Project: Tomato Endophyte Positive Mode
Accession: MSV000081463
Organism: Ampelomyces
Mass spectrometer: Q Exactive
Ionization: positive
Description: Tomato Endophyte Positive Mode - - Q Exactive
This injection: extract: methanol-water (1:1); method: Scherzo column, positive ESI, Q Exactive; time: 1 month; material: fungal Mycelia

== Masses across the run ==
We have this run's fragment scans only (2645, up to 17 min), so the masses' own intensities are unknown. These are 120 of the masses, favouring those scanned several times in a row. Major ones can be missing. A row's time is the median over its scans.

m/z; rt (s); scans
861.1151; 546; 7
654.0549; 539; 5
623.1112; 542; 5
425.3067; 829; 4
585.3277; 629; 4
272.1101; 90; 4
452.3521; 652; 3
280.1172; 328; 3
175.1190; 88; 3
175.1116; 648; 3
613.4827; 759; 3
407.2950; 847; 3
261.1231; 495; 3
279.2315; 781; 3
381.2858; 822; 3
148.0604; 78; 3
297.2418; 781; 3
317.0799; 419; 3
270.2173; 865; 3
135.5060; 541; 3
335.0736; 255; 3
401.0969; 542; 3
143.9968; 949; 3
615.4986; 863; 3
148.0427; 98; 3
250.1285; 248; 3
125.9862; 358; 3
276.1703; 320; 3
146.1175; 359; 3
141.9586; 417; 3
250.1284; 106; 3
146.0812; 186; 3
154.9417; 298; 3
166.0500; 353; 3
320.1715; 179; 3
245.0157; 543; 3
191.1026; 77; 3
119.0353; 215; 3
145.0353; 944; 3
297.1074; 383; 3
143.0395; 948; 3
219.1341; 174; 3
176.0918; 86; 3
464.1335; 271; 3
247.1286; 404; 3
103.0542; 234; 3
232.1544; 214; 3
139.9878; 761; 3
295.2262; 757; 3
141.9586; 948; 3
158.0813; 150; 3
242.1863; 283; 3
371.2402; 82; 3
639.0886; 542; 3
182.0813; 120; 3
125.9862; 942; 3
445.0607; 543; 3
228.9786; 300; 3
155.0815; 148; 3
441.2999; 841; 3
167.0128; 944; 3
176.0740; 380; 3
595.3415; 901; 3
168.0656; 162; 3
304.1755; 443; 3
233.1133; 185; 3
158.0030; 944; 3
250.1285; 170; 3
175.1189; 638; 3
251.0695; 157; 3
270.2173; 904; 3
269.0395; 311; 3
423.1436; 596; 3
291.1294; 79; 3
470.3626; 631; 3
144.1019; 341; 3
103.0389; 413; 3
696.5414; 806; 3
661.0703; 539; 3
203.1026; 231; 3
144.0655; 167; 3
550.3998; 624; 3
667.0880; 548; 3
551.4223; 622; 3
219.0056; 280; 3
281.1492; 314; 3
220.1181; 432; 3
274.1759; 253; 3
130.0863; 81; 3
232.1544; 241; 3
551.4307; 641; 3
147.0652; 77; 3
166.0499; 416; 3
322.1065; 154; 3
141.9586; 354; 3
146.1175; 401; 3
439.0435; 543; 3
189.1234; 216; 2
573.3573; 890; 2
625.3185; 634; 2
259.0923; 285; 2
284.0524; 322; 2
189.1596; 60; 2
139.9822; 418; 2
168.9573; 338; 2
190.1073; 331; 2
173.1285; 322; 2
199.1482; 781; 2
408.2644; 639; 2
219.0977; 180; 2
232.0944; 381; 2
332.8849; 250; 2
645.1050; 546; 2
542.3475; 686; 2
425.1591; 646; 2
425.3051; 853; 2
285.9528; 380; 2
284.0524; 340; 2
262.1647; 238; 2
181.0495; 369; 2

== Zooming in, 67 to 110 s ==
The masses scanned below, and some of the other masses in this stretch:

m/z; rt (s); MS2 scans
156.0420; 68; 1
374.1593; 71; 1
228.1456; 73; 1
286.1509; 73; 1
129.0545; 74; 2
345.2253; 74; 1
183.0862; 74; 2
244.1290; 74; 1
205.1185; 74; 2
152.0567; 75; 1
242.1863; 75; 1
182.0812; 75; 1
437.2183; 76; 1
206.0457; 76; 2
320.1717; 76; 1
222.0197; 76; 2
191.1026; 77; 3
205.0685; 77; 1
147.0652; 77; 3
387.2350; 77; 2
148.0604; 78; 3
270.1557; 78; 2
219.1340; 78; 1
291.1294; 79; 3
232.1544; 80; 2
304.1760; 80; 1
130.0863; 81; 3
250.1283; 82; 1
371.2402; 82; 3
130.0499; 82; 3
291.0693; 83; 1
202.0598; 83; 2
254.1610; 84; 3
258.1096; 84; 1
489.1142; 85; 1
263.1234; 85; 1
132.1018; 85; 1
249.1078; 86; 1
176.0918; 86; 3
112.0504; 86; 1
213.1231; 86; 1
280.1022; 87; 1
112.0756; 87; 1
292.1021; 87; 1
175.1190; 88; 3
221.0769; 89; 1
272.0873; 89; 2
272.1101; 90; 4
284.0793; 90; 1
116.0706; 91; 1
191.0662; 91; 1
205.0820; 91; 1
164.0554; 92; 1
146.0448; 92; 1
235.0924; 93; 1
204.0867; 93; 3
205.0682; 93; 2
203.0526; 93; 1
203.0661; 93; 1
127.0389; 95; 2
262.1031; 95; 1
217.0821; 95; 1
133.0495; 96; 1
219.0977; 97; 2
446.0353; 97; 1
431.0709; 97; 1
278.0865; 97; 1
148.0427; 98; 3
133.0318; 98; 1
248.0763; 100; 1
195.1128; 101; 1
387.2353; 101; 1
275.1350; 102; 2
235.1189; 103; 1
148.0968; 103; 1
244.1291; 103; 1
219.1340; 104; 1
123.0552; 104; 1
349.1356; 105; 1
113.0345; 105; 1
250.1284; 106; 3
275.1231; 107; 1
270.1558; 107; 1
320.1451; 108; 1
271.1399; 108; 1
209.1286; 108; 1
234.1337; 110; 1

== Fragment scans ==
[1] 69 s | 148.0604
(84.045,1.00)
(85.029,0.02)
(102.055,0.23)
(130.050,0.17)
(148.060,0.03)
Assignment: Best structure, with high confidence: glutamic acid, NC(CCC(=O)O)C(=O)O (C5H9NO4, [M+H]+). Estimated probability 0.94. Class: Carboxylic acids and derivatives.
Fragment ions: 84.045 C4H6NO+ (loss of CH2O2 + H2O); 102.055 C4H8NO2+ (loss of CH2O2); 130.050 C5H8NO3+ (loss of H2O); 148.060 C5H10NO4+ (precursor)
Candidates for C5H9NO4 [M+H]+, with the chance of each: glutamic acid, NC(CCC(=O)O)C(=O)O: 94%; other: 6%

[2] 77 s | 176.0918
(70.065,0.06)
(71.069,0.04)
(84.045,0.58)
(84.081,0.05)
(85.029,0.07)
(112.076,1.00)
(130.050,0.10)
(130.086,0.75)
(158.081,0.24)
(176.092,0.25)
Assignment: C7H13NO4, [M+H]+, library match (level 2). SMILES CCNC(CCC(=O)O)C(=O)O Stereochemistry is not determined.
Fragment ions: 84.045 C4H6NO+ (loss of C3H8O3); 84.081 C5H10N+ (loss of C2H4O4); 85.029 C4H5O2+ (loss of C3H9NO2); 112.076 C6H10NO+ (loss of CH2O2 + H2O); 130.050 C5H8NO3+ (loss of C2H6O); 130.086 C6H12NO2+ (loss of CH2O2); 158.081 C7H12NO3+ (loss of H2O); 176.092 C7H14NO4+ (precursor)

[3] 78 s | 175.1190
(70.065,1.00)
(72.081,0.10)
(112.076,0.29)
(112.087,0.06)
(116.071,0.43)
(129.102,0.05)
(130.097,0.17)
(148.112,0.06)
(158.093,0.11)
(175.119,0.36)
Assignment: Composition C6H15N4O2+; not identified further. Estimated probability 1.00. Class: Carboxylic acids and derivatives.
Fragment ions: 70.065 C4H8N+; 72.081 C4H10N+; 112.087 C5H10N3+ (loss of CH5NO2); 116.071 C5H10NO2+ (loss of CH5N3); 130.097 C5H12N3O+ (loss of CH3NO); 158.093 C6H12N3O2+ (loss of NH3); 175.119 C6H15N4O2+ (precursor)

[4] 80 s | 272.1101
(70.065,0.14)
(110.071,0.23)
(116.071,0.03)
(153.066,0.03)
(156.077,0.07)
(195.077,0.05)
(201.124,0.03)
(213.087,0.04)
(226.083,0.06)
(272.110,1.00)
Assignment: Composition C10H19NNaO6+; not identified further. This ion alone may not settle the call.

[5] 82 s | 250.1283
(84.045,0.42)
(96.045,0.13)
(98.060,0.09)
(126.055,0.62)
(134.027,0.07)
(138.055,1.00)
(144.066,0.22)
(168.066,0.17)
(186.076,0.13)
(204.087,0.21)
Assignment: [M+H]+ of C10H19NO6; a weak lead is CCOC1OC(CO)C(O)C(O)C1NC(C)=O or something close to it. Estimated probability 0.52. Class: Organooxygen compounds.
Fragment ions: 84.045 C4H6NO+; 96.045 C5H6NO+; 98.060 C5H8NO+; 126.055 C6H8NO2+; 138.055 C7H8NO2+; 144.066 C6H10NO3+; 168.066 C8H10NO3+; 186.076 C8H12NO4+; 204.087 C8H14NO5+ (loss of C2H6O)
Candidates for C10H19NO6 [M+H]+, with the chance of each: CCOC1OC(CO)C(O)C(O)C1NC(C)=O: 40%; other: 60%

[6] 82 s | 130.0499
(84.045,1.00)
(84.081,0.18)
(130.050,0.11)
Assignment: This mass peaks at the same time as that of scan 1, and the two masses fit one molecule, C5H9NO4, as [M+H]+ there and [M+H-H2O]+ here. The ion is then C5H8NO3+.
Fragment ions: 84.045 C4H6NO+ (loss of CH2O2); 130.050 C5H8NO3+ (precursor)

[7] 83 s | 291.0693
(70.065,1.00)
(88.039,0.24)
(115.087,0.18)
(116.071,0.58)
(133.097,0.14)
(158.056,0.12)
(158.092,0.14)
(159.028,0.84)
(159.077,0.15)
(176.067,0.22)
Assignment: [M+Na]+ of C10H12N4O5; a weak lead is Inosine, O=c1nc[nH]c2c1ncn2C1OC(CO)C(O)C1O or something close to it. Estimated probability 0.60. Class: Purine nucleosides.
Fragment ions: 70.065 C4H8N+; 88.039 C3H6NO2+; 116.071 C5H10NO2+; 158.056 C5H8N3O3+; 159.028 C5H4N4NaO+; 159.077 C6H11N2O3+; 176.067 C5H10N3O4+
Candidates for C10H12N4O5 [M+Na]+, with the chance of each: Inosine, O=c1nc[nH]c2c1ncn2C1OC(CO)C(O)C1O: 41%; O=C1N=CN=C2C1C=NN2C1OC(CO)C(O)C1O: 4%; 2-(hydroxymethyl)-5-(7H-purin-6-yloxy)oxolane-3,4-diol, OCC1OC(Oc2ncnc3nc[nH]c23)C(O)C1O: 3%; other: 52%

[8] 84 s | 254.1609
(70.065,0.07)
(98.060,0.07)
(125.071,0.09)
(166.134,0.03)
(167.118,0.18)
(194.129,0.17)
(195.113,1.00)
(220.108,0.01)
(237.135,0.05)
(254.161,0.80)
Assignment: Composition C11H20N5O2+; not identified further. Estimated probability 1.00. Class: Carboxylic acids and derivatives.
Fragment ions: 70.065 C4H8N+; 98.060 C5H8NO+; 125.071 C6H9N2O+; 167.118 C9H15N2O+ (loss of C2H5N3O); 194.129 C10H16N3O+ (loss of CH4N2O); 195.113 C10H15N2O2+ (loss of CH5N3); 237.135 C11H17N4O2+ (loss of NH3); 254.161 C11H20N5O2+ (precursor)

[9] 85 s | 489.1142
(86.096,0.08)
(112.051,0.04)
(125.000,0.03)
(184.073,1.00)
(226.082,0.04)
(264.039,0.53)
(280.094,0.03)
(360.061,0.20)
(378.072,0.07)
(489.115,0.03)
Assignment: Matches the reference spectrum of Citicoline. Formula C14H26N4O11P2, ion [M+H]+, structure C[N+](C)(C)CCOP(=O)(O)OP(=O)([O-])OCC1OC(n2ccc(=N)nc2O)C(O)C1O. (Nucleosides, nucleotides, and analogues / Pyrimidine nucleotides).
Fragment ions: 86.096 C5H12N+; 112.051 C4H6N3O+ (*n1ccc(=N)nc1O); 125.000 C2H6O4P+; 184.073 C5H15NO4P+ phosphocholine head group; 226.082 C9H12N3O4+ (*CC1OC(n2ccc(=N)nc2O)C(O)C1O); 489.115 C14H27N4O11P2+ (precursor)

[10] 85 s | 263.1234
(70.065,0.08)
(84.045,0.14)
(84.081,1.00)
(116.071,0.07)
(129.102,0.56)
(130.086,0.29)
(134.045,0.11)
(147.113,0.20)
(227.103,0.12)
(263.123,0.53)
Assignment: Ion C10H19N2O6+, likely [M+H]+ of C10H18N2O6; structure open. Estimated probability 1.00. Class: Carboxylic acids and derivatives.
Fragment ions: 70.065 C4H8N+; 84.045 C4H6NO+; 84.081 C5H10N+; 116.071 C5H10NO2+; 129.102 C6H13N2O+; 130.086 C6H12NO2+; 134.045 C4H8NO4+; 147.113 C6H15N2O2+; 227.103 C10H15N2O4+ (loss of 2 H2O); 263.123 C10H19N2O6+ (precursor)
Candidates for C10H18N2O6 [M+H]+, with the chance of each: NCCCCC(NC(=O)CC(O)C(=O)O)C(=O)O: 28%; NCCCCC(NC(=O)C(O)CC(=O)O)C(=O)O (in silico): 14%; other: 58%

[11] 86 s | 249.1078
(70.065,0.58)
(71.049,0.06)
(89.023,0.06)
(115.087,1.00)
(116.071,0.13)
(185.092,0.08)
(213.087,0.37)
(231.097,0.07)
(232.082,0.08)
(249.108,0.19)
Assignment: Ion C9H17N2O6+, likely [M+H]+ of C9H16N2O6; structure open. Estimated probability 1.00. Class: Carboxylic acids and derivatives.
Fragment ions: 70.065 C4H8N+; 71.049 C4H7O+; 89.023 C3H5O3+; 115.087 C5H11N2O+; 116.071 C5H10NO2+; 185.092 C8H13N2O3+ (loss of CH2O2 + H2O); 213.087 C9H13N2O4+ (loss of 2 H2O); 231.097 C9H15N2O5+ (loss of H2O); 232.082 C9H14NO6+ (loss of NH3); 249.108 C9H17N2O6+ (precursor)
Candidates for C9H16N2O6 [M+H]+, with the chance of each: NCCCC(NC(=O)C(O)CC(=O)O)C(=O)O (in silico): 14%; NCCCC(NC(=O)CC(O)C(=O)O)C(=O)O (in silico): 10%; other: 76%

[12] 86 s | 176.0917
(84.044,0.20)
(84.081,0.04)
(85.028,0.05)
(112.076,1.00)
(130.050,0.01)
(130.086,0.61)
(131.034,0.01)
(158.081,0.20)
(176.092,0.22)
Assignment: [M+H]+ of C7H13NO4; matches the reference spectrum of CCNC(CCC(=O)O)C(=O)O.
Fragment ions: 84.044 C4H6NO+ (loss of C3H8O3); 84.081 C5H10N+ (loss of C2H4O4); 85.028 C4H5O2+ (loss of C3H9NO2); 112.076 C6H10NO+ (loss of CH2O2 + H2O); 130.050 C5H8NO3+ (loss of C2H6O); 130.086 C6H12NO2+ (loss of CH2O2); 131.034 C5H7O4+ (loss of C2H7N); 158.081 C7H12NO3+ (loss of H2O); 176.092 C7H14NO4+ (precursor)

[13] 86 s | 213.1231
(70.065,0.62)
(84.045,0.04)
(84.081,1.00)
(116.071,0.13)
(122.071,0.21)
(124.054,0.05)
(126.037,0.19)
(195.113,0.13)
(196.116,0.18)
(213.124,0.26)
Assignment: Composition C10H17N2O3+; not identified further. Estimated probability 0.99. Class: Carboxylic acids and derivatives.
Fragment ions: 70.065 C4H8N+; 84.045 C4H6NO+; 84.081 C5H10N+; 116.071 C5H10NO2+ (loss of C5H7NO); 195.113 C10H15N2O2+ (loss of H2O); 213.124 C10H17N2O3+ (precursor)

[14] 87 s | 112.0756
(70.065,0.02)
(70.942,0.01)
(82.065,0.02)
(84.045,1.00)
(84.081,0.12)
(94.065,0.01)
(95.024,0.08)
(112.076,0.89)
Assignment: Composition C6H10NO+; not identified further. Estimated probability 1.00.
Fragment ions: 84.045 C4H6NO+ (loss of C2H4); 84.081 C5H10N+ (loss of CO); 112.076 C6H10NO+ (precursor)

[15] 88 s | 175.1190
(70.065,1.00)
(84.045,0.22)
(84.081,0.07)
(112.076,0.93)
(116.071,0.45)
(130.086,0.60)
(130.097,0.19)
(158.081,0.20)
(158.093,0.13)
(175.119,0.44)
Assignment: Composition C6H15N4O2+; not identified further. Estimated probability 1.00. Class: Carboxylic acids and derivatives.
Fragment ions: 70.065 C4H8N+; 84.045 C4H6NO+ (loss of C2H9N3O); 84.081 C5H10N+ (loss of CH5N3O2); 116.071 C5H10NO2+ (loss of CH5N3); 130.097 C5H12N3O+ (loss of CH3NO); 158.093 C6H12N3O2+ (loss of NH3); 175.119 C6H15N4O2+ (precursor)

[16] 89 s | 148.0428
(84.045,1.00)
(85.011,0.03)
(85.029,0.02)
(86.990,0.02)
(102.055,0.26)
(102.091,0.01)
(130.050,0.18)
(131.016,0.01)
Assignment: Composition C5H10NO2S+; not identified further. Estimated probability 1.00. Class: Carboxylic acids and derivatives.
Fragment ions: 84.045 C4H6NO+ (loss of CH4OS); 102.055 C4H8NO2+ (loss of CH2S)

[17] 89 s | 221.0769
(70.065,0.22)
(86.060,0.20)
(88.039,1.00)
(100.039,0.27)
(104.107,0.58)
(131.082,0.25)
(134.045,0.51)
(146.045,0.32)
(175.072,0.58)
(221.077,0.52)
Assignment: Ion C7H13N2O6+, likely [M+H]+ of C7H12N2O6; structure open. Estimated probability 0.99. Class: Carboxylic acids and derivatives.
Fragment ions: 70.065 C4H8N+; 86.060 C4H8NO+; 88.039 C3H6NO2+; 100.039 C4H6NO2+; 131.082 C5H11N2O2+ (loss of C2H2O4); 134.045 C4H8NO4+ (loss of C3H5NO2); 146.045 C5H8NO4+ (loss of C2H5NO2); 175.072 C6H11N2O4+ (loss of CH2O2); 221.077 C7H13N2O6+ (precursor)
Candidates for C7H12N2O6 [M+H]+, with the chance of each: 2-[(2-amino-2-carboxyethyl)amino]butanedioic acid, NC(CNC(CC(=O)O)C(=O)O)C(=O)O: 49%; other: 51%

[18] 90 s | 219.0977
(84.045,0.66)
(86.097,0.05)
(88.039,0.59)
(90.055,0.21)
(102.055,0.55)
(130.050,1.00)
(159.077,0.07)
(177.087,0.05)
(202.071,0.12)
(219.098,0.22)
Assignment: Ion C8H15N2O5+, likely [M+H]+ of C8H14N2O5; structure open. Estimated probability 0.99. Class: Carboxylic acids and derivatives.
Fragment ions: 84.045 C4H6NO+; 86.097 C5H12N+; 88.039 C3H6NO2+; 90.055 C3H8NO2+; 102.055 C4H8NO2+; 130.050 C5H8NO3+ (loss of C3H7NO2); 159.077 C6H11N2O3+ (loss of C2H4O2); 177.087 C6H13N2O4+ (loss of C2H2O); 202.071 C8H12NO5+ (loss of NH3); 219.098 C8H15N2O5+ (precursor)
Candidates for C8H14N2O5 [M+H]+, with the chance of each: CC(=O)NC(CNC(C)C(=O)O)C(=O)O (in silico): 8%; Alanine glutamate, CC(N)C(=O)NC(CCC(=O)O)C(=O)O: 6%; CC(=O)NC(COC(=O)C(C)N)C(=O)O (in silico): 4%; other: 82%

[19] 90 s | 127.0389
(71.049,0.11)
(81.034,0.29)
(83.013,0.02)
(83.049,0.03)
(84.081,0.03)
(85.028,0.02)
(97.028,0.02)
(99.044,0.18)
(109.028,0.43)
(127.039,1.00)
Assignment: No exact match. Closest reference: a known compound, Cc1cc(O)c(C)o1 ([M+H]+ 113.0597), shifted by +13.9793 (+O -H2). So [M+H]+ of C6H6O3. The link is tentative.
Fragment ions: 71.049 C4H7O+ (loss of C2O2); 81.034 C5H5O+ (loss of CH2O2); 83.013 C4H3O2+ (loss of C2H4O); 85.028 C4H5O2+ (loss of C2H2O); 99.044 C5H7O2+ (loss of CO); 109.028 C6H5O2+ (loss of H2O); 127.039 C6H7O3+ (precursor)

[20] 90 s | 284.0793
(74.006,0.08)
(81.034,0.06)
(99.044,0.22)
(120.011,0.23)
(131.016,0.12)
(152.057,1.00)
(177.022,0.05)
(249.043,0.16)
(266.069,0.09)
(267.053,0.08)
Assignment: Losses from the precursor: H2O + NH3 to 249.043. By mass alone: 99.044 C5H7O2+, 81.034 C5H5O+. Formula: undetermined. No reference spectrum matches.

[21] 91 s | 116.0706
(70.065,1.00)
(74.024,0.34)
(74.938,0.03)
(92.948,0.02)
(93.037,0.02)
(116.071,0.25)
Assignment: Composition C5H10NO2+; not identified further. Estimated probability 1.00.
Fragment ions: 70.065 C4H8N+ (loss of CH2O2); 74.024 C2H4NO2+ (loss of C3H6); 116.071 C5H10NO2+ (precursor)

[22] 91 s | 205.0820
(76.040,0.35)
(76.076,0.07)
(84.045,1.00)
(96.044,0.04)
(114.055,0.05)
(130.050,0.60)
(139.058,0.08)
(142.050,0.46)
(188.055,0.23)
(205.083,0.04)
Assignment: Ion C7H13N2O5+, likely [M+H]+ of C7H12N2O5; structure open. Estimated probability 0.97.
Fragment ions: 76.040 C2H6NO2+; 76.076 C3H10NO+; 84.045 C4H6NO+; 114.055 C5H8NO2+ (loss of C2H5NO3); 130.050 C5H8NO3+ (loss of C2H5NO2); 142.050 C6H8NO3+ (loss of CH5NO2); 188.055 C7H10NO5+ (loss of NH3); 205.083 C7H13N2O5+ (precursor)
Candidates for C7H12N2O5 [M+H]+, with the chance of each: Glutamylglycine, NC(CCC(=O)NCC(=O)O)C(=O)O: 11%; glycyl-glutamate, NCC(=O)NC(CCC(=O)O)C(=O)O: 9%; other: 80%

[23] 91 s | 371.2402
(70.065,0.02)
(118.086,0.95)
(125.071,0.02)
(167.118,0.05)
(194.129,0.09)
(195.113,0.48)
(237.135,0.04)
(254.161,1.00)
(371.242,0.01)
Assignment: By mass alone: 118.086 C5H12NO2+. Formula: undetermined. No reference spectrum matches.

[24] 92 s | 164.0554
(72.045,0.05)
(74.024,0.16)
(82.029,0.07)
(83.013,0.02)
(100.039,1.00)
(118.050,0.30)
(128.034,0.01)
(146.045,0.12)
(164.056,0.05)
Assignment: Composition C5H10NO5+; not identified further. Estimated probability 1.00. Class: Carboxylic acids and derivatives.
Fragment ions: 72.045 C3H6NO+ (loss of C2H4O4); 74.024 C2H4NO2+ (loss of C3H6O3); 82.029 C4H4NO+; 100.039 C4H6NO2+ (loss of CH2O2 + H2O); 118.050 C4H8NO3+ (loss of CH2O2); 146.045 C5H8NO4+ (loss of H2O); 164.056 C5H10NO5+ (precursor)

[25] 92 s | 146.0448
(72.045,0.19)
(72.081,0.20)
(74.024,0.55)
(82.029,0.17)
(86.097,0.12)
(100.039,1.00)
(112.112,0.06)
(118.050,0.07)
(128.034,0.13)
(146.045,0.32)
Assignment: Composition C5H8NO4+; not identified further. Possibly formed in the source. Estimated probability 1.00.
Fragment ions: 72.045 C3H6NO+ (loss of C2H2O3); 74.024 C2H4NO2+ (loss of C3H4O2); 82.029 C4H4NO+ (loss of CH2O2 + H2O); 100.039 C4H6NO2+ (loss of CH2O2); 118.050 C4H8NO3+ (loss of CO); 128.034 C5H6NO3+ (loss of H2O); 146.045 C5H8NO4+ (precursor)

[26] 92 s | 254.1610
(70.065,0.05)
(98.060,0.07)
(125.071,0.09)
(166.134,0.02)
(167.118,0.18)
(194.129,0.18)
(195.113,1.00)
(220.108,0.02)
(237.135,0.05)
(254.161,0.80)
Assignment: Composition C11H20N5O2+; not identified further. Estimated probability 1.00. Class: Carboxylic acids and derivatives.
Fragment ions: 70.065 C4H8N+; 98.060 C5H8NO+; 125.071 C6H9N2O+; 167.118 C9H15N2O+ (loss of C2H5N3O); 194.129 C10H16N3O+ (loss of CH4N2O); 195.113 C10H15N2O2+ (loss of CH5N3); 237.135 C11H17N4O2+ (loss of NH3); 254.161 C11H20N5O2+ (precursor)

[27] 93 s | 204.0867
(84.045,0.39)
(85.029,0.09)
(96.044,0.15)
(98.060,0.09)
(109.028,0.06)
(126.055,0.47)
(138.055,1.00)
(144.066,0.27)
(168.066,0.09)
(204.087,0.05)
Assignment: Composition C8H14NO5+; not identified further. Estimated probability 1.00. Class: Organooxygen compounds.
Fragment ions: 84.045 C4H6NO+; 85.029 C4H5O2+; 96.044 C5H6NO+; 98.060 C5H8NO+; 109.028 C6H5O2+; 126.055 C6H8NO2+ (loss of C2H6O3); 138.055 C7H8NO2+; 144.066 C6H10NO3+ (loss of C2H4O2); 168.066 C8H10NO3+ (loss of 2 H2O); 204.087 C8H14NO5+ (precursor)

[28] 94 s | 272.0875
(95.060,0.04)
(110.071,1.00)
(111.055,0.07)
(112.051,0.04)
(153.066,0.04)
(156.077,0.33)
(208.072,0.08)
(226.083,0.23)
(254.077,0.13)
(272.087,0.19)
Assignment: [M+H]+ of C10H13N3O6; a weak lead is O=C(CC(O)C(=O)O)NC(Cc1cnc[nH]1)C(=O)O or something close to it. Estimated probability 0.53. Class: Carboxylic acids and derivatives.
Fragment ions: 95.060 C5H7N2+; 110.071 C5H8N3+; 111.055 C5H7N2O+; 112.051 C4H6N3O+; 156.077 C6H10N3O2+; 208.072 C9H10N3O3+ (loss of CH2O2 + H2O); 226.083 C9H12N3O4+ (loss of CH2O2); 254.077 C10H12N3O5+ (loss of H2O); 272.087 C10H14N3O6+ (precursor)
Candidates for C10H13N3O6 [M+H]+, with the chance of each: O=C(CC(O)C(=O)O)NC(Cc1cnc[nH]1)C(=O)O: 36%; O=C(O)CC(O)C(=O)NC(Cc1cnc[nH]1)C(=O)O (in silico): 10%; other: 54%

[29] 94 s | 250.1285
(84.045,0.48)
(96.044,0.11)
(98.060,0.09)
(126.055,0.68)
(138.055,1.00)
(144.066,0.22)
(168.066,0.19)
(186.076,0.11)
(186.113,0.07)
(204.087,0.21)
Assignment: Ion C10H20NO6+, likely [M+H]+ of C10H19NO6; structure open. Estimated probability 0.95. Class: Organooxygen compounds.
Fragment ions: 84.045 C4H6NO+; 96.044 C5H6NO+; 98.060 C5H8NO+; 126.055 C6H8NO2+; 138.055 C7H8NO2+; 144.066 C6H10NO3+; 168.066 C8H10NO3+; 186.076 C8H12NO4+; 186.113 C9H16NO3+ (loss of CH2O2 + H2O); 204.087 C8H14NO5+ (loss of C2H6O)

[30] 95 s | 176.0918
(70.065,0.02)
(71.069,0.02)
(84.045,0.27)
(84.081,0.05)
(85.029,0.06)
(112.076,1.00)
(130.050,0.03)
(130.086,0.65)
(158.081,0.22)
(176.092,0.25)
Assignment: [M+H]+ of C7H13NO4; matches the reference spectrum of CCNC(CCC(=O)O)C(=O)O.
Fragment ions: 84.045 C4H6NO+ (loss of C3H8O3); 84.081 C5H10N+ (loss of C2H4O4); 85.029 C4H5O2+ (loss of C3H9NO2); 112.076 C6H10NO+ (loss of CH2O2 + H2O); 130.050 C5H8NO3+ (loss of C2H6O); 130.086 C6H12NO2+ (loss of CH2O2); 158.081 C7H12NO3+ (loss of H2O); 176.092 C7H14NO4+ (precursor)

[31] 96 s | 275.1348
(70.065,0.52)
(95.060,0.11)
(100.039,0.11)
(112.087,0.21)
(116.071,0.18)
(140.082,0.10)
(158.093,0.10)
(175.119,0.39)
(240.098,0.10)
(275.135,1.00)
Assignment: Tentative: 5-carbamimidamido-2-(3-carboxypropanoylamino)pentanoic acid (C10H18N4O5, [M+H]+), N=C(N)NCCCC(NC(=O)CCC(=O)O)C(=O)O, or a close isomer. Belongs to Organic acids and derivatives / Carboxylic acids and derivatives.
Fragment ions: 70.065 C4H8N+; 95.060 C5H7N2+; 112.087 C5H10N3+; 116.071 C5H10NO2+; 140.082 C6H10N3O+; 158.093 C6H12N3O2+; 175.119 C6H15N4O2+; 240.098 C10H14N3O4+ (loss of H2O + NH3); 275.135 C10H19N4O5+ (precursor)

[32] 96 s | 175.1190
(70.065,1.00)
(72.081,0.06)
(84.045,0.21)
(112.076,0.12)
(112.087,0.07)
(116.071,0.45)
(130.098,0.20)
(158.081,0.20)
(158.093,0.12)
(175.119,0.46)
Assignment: Composition C6H15N4O2+; not identified further. Estimated probability 1.00. Class: Carboxylic acids and derivatives.
Fragment ions: 70.065 C4H8N+; 72.081 C4H10N+; 84.045 C4H6NO+ (loss of C2H9N3O); 112.087 C5H10N3+ (loss of CH5NO2); 116.071 C5H10NO2+ (loss of CH5N3); 130.098 C5H12N3O+ (loss of CH3NO); 158.093 C6H12N3O2+ (loss of NH3); 175.119 C6H15N4O2+ (precursor)

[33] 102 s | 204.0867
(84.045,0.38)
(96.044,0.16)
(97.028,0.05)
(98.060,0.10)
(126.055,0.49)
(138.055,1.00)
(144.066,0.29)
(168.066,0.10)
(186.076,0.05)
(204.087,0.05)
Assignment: N-acetylglucosamine, C8H15NO6, [M+H-H2O]+, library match (level 2). SMILES CC(=O)NC1C(O)OC(CO)C(O)C1O Could also be N-Acetyl-D-Mannosamine (CC(=O)NC(C=O)C(O)C(O)C(O)CO).
Fragment ions: 84.045 C4H6NO+; 96.044 C5H6NO+; 97.028 C5H5O2+; 98.060 C5H8NO+; 126.055 C6H8NO2+ (loss of C2H6O3); 138.055 C7H8NO2+; 144.066 C6H10NO3+ (loss of C2H4O2); 168.066 C8H10NO3+ (loss of 2 H2O); 186.076 C8H12NO4+ (loss of H2O); 204.087 C8H14NO5+ (precursor)

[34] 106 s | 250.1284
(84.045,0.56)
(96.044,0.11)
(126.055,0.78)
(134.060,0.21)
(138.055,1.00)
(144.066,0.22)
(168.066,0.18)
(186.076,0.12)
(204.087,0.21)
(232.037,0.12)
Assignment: [M+H]+ of C10H19NO6; a weak lead is CCOC1OC(CO)C(O)C(O)C1NC(C)=O or something close to it. Estimated probability 0.52. Class: Organooxygen compounds.
Fragment ions: 84.045 C4H6NO+; 96.044 C5H6NO+; 126.055 C6H8NO2+; 134.060 C8H8NO+; 138.055 C7H8NO2+; 144.066 C6H10NO3+; 168.066 C8H10NO3+; 186.076 C8H12NO4+; 204.087 C8H14NO5+ (loss of C2H6O)
Candidates for C10H19NO6 [M+H]+, with the chance of each: CCOC1OC(CO)C(O)C(O)C1NC(C)=O: 40%; other: 60%

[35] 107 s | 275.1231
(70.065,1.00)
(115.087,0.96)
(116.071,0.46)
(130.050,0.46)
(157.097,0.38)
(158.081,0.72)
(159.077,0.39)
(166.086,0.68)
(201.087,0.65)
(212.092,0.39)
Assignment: Best ion formula, uncertain: C11H19N2O6+. Estimated probability 0.80. Class: Carboxylic acids and derivatives.
Fragment ions: 70.065 C4H8N+; 115.087 C5H11N2O+; 116.071 C5H10NO2+; 130.050 C5H8NO3+; 157.097 C7H13N2O2+; 158.081 C7H12NO3+; 159.077 C6H11N2O3+; 166.086 C9H12NO2+; 201.087 C8H13N2O4+ (loss of C3H6O2); 212.092 C10H14NO4+ (loss of CH5NO2)

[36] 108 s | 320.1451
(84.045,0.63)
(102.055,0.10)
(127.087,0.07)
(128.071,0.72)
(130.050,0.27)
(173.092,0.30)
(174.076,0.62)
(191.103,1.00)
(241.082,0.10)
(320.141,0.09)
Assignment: Tentatively gamma-glutamyl-meso-diaminopimelic acid, NC(CCCC(NC(=O)CCC(N)C(=O)O)C(=O)O)C(=O)O (C12H21N3O7, [M+H]+). Estimated probability 0.63. Class: Carboxylic acids and derivatives.
Fragment ions: 84.045 C4H6NO+; 102.055 C4H8NO2+; 127.087 C6H11N2O+; 128.071 C6H10NO2+; 130.050 C5H8NO3+; 173.092 C7H13N2O3+; 174.076 C7H12NO4+; 191.103 C7H15N2O4+; 241.082 C10H13N2O5+
Candidates for C12H21N3O7 [M+H]+, with the chance of each: gamma-glutamyl-meso-diaminopimelic acid, NC(CCCC(NC(=O)CCC(N)C(=O)O)C(=O)O)C(=O)O: 63%; NC(CCCC(N)C(=O)OC(=O)C(N)CCC(=O)O)C(=O)O: 4%; other: 33%

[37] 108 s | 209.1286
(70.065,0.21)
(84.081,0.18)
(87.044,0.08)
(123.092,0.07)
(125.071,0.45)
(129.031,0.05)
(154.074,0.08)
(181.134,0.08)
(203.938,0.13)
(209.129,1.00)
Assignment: Best ion formula, uncertain: C11H17N2O2+. Estimated probability 0.71. Class: Carboxylic acids and derivatives.
Fragment ions: 70.065 C4H8N+; 84.081 C5H10N+; 87.044 C4H7O2+; 123.092 C7H11N2+ (loss of C4H6O2); 125.071 C6H9N2O+ (loss of C5H8O); 154.074 C7H10N2O2+•; 181.134 C10H17N2O+ (loss of CO); 209.129 C11H17N2O2+ (precursor)

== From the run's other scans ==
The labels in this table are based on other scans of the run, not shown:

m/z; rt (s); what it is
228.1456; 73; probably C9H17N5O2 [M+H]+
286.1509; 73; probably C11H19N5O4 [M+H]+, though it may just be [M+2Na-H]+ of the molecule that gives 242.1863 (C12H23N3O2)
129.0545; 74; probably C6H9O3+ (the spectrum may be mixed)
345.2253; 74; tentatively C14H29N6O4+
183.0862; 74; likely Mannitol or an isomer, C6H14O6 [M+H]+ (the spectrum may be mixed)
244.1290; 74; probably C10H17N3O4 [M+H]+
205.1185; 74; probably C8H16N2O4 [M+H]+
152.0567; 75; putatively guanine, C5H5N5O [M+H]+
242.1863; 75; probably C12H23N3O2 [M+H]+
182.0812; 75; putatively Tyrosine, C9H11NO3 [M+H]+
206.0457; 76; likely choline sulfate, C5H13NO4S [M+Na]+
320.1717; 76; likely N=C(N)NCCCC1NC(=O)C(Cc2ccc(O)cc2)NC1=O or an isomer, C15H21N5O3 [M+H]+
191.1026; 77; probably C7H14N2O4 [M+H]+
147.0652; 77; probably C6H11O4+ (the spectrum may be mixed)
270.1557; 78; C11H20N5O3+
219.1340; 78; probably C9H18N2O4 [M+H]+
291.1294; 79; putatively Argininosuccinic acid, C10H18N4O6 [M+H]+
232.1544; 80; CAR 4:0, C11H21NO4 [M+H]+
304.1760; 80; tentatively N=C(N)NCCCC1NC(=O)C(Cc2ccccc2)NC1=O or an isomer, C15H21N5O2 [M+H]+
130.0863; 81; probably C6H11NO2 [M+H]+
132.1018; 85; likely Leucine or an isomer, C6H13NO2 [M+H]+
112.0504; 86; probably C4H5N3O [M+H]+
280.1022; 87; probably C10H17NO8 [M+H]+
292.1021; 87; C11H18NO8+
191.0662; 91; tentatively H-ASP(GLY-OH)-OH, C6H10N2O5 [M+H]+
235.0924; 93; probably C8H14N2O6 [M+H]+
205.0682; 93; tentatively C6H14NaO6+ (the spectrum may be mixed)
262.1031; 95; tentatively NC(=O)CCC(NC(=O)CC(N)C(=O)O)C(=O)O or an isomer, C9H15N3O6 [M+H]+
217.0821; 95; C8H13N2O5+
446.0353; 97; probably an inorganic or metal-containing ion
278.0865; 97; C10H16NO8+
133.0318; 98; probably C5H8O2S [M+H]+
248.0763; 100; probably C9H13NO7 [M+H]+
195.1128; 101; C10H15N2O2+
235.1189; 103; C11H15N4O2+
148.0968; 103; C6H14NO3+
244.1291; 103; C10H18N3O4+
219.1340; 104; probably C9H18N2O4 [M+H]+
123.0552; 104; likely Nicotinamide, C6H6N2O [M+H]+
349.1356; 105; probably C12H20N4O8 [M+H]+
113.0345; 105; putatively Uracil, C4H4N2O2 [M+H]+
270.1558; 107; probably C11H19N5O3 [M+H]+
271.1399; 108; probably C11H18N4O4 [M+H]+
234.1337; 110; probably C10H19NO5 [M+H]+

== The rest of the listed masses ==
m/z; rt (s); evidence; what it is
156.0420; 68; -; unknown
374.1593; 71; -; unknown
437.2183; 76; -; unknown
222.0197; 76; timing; probably [M+K]+ of the molecule that gives 206.0457 (likely choline sulfate)
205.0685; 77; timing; probably [M+Na]+ of the molecule that gives 183.0862 (likely Mannitol or an isomer)
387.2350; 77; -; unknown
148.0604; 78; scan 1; glutamic acid, C5H9NO4 [M+H]+
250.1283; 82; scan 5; tentatively CCOC1OC(CO)C(O)C(O)C1NC(C)=O or an isomer, C10H19NO6 [M+H]+
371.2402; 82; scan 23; unknown
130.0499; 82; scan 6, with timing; probably [M+H-H2O]+ of the molecule that gives 148.0604 (glutamic acid)
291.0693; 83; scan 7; tentatively Inosine or an isomer, C10H12N4O5 [M+Na]+
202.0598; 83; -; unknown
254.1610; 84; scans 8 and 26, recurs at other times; C11H20N5O2+ (perhaps background, or a peak's tail)
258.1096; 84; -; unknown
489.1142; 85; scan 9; putatively Citicoline, C14H26N4O11P2 [M+H]+
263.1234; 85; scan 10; probably C10H18N2O6 [M+H]+
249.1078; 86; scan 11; probably C9H16N2O6 [M+H]+
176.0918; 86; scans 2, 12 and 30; putatively CCNC(CCC(=O)O)C(=O)O, C7H13NO4 [M+H]+
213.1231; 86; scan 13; C10H17N2O3+
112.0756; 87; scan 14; C6H10NO+
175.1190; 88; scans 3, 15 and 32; C6H15N4O2+
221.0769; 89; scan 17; probably C7H12N2O6 [M+H]+
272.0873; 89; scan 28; tentatively O=C(CC(O)C(=O)O)NC(Cc1cnc[nH]1)C(=O)O or an isomer, C10H13N3O6 [M+H]+
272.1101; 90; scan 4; probably C10H19NNaO6+
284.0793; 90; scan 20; unknown
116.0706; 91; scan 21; C5H10NO2+
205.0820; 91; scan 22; probably C7H12N2O5 [M+H]+
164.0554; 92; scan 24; C5H10NO5+
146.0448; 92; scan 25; C5H8NO4+
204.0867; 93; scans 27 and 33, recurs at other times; putatively N-acetylglucosamine or an isomer, C8H15NO6 [M+H-H2O]+ (perhaps background, or a peak's tail)
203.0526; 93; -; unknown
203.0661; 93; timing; probably [M+H-H2O]+ of the molecule that gives 221.0769 (C7H12N2O6)
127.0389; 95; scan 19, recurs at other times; probably C6H6O3 [M+H]+ (perhaps background, or a peak's tail)
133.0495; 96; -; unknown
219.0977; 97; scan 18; probably C8H14N2O5 [M+H]+
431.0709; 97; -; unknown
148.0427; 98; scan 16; C5H10NO2S+
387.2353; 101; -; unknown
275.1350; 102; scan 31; tentatively 5-carbamimidamido-2-(3-carboxypropanoylamino)pentanoic acid or an isomer, C10H18N4O5 [M+H]+
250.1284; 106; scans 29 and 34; tentatively CCOC1OC(CO)C(O)C(O)C1NC(C)=O or an isomer, C10H19NO6 [M+H]+
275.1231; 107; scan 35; tentatively C11H19N2O6+
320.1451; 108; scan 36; tentatively gamma-glutamyl-meso-diaminopimelic acid, C12H21N3O7 [M+H]+
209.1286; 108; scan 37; tentatively C11H17N2O2+

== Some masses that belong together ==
- At 74 s, 2 masses probably come from one molecule, likely Mannitol or an isomer (C6H14O6): 183.0862 [M+H]+ and 205.0685 [M+Na]+.
- At 76 s, 2 masses probably come from one molecule, likely choline sulfate (C5H13NO4S): 206.0457 [M+Na]+ and 222.0197 [M+K]+.
- At 78 s, 2 masses probably come from one molecule, glutamic acid (C5H9NO4): 148.0604 [M+H]+ and 130.0499 [M+H-H2O]+.
- At 89 s, 2 masses probably come from one molecule, C7H12N2O6: 221.0769 [M+H]+ and 203.0661 [M+H-H2O]+.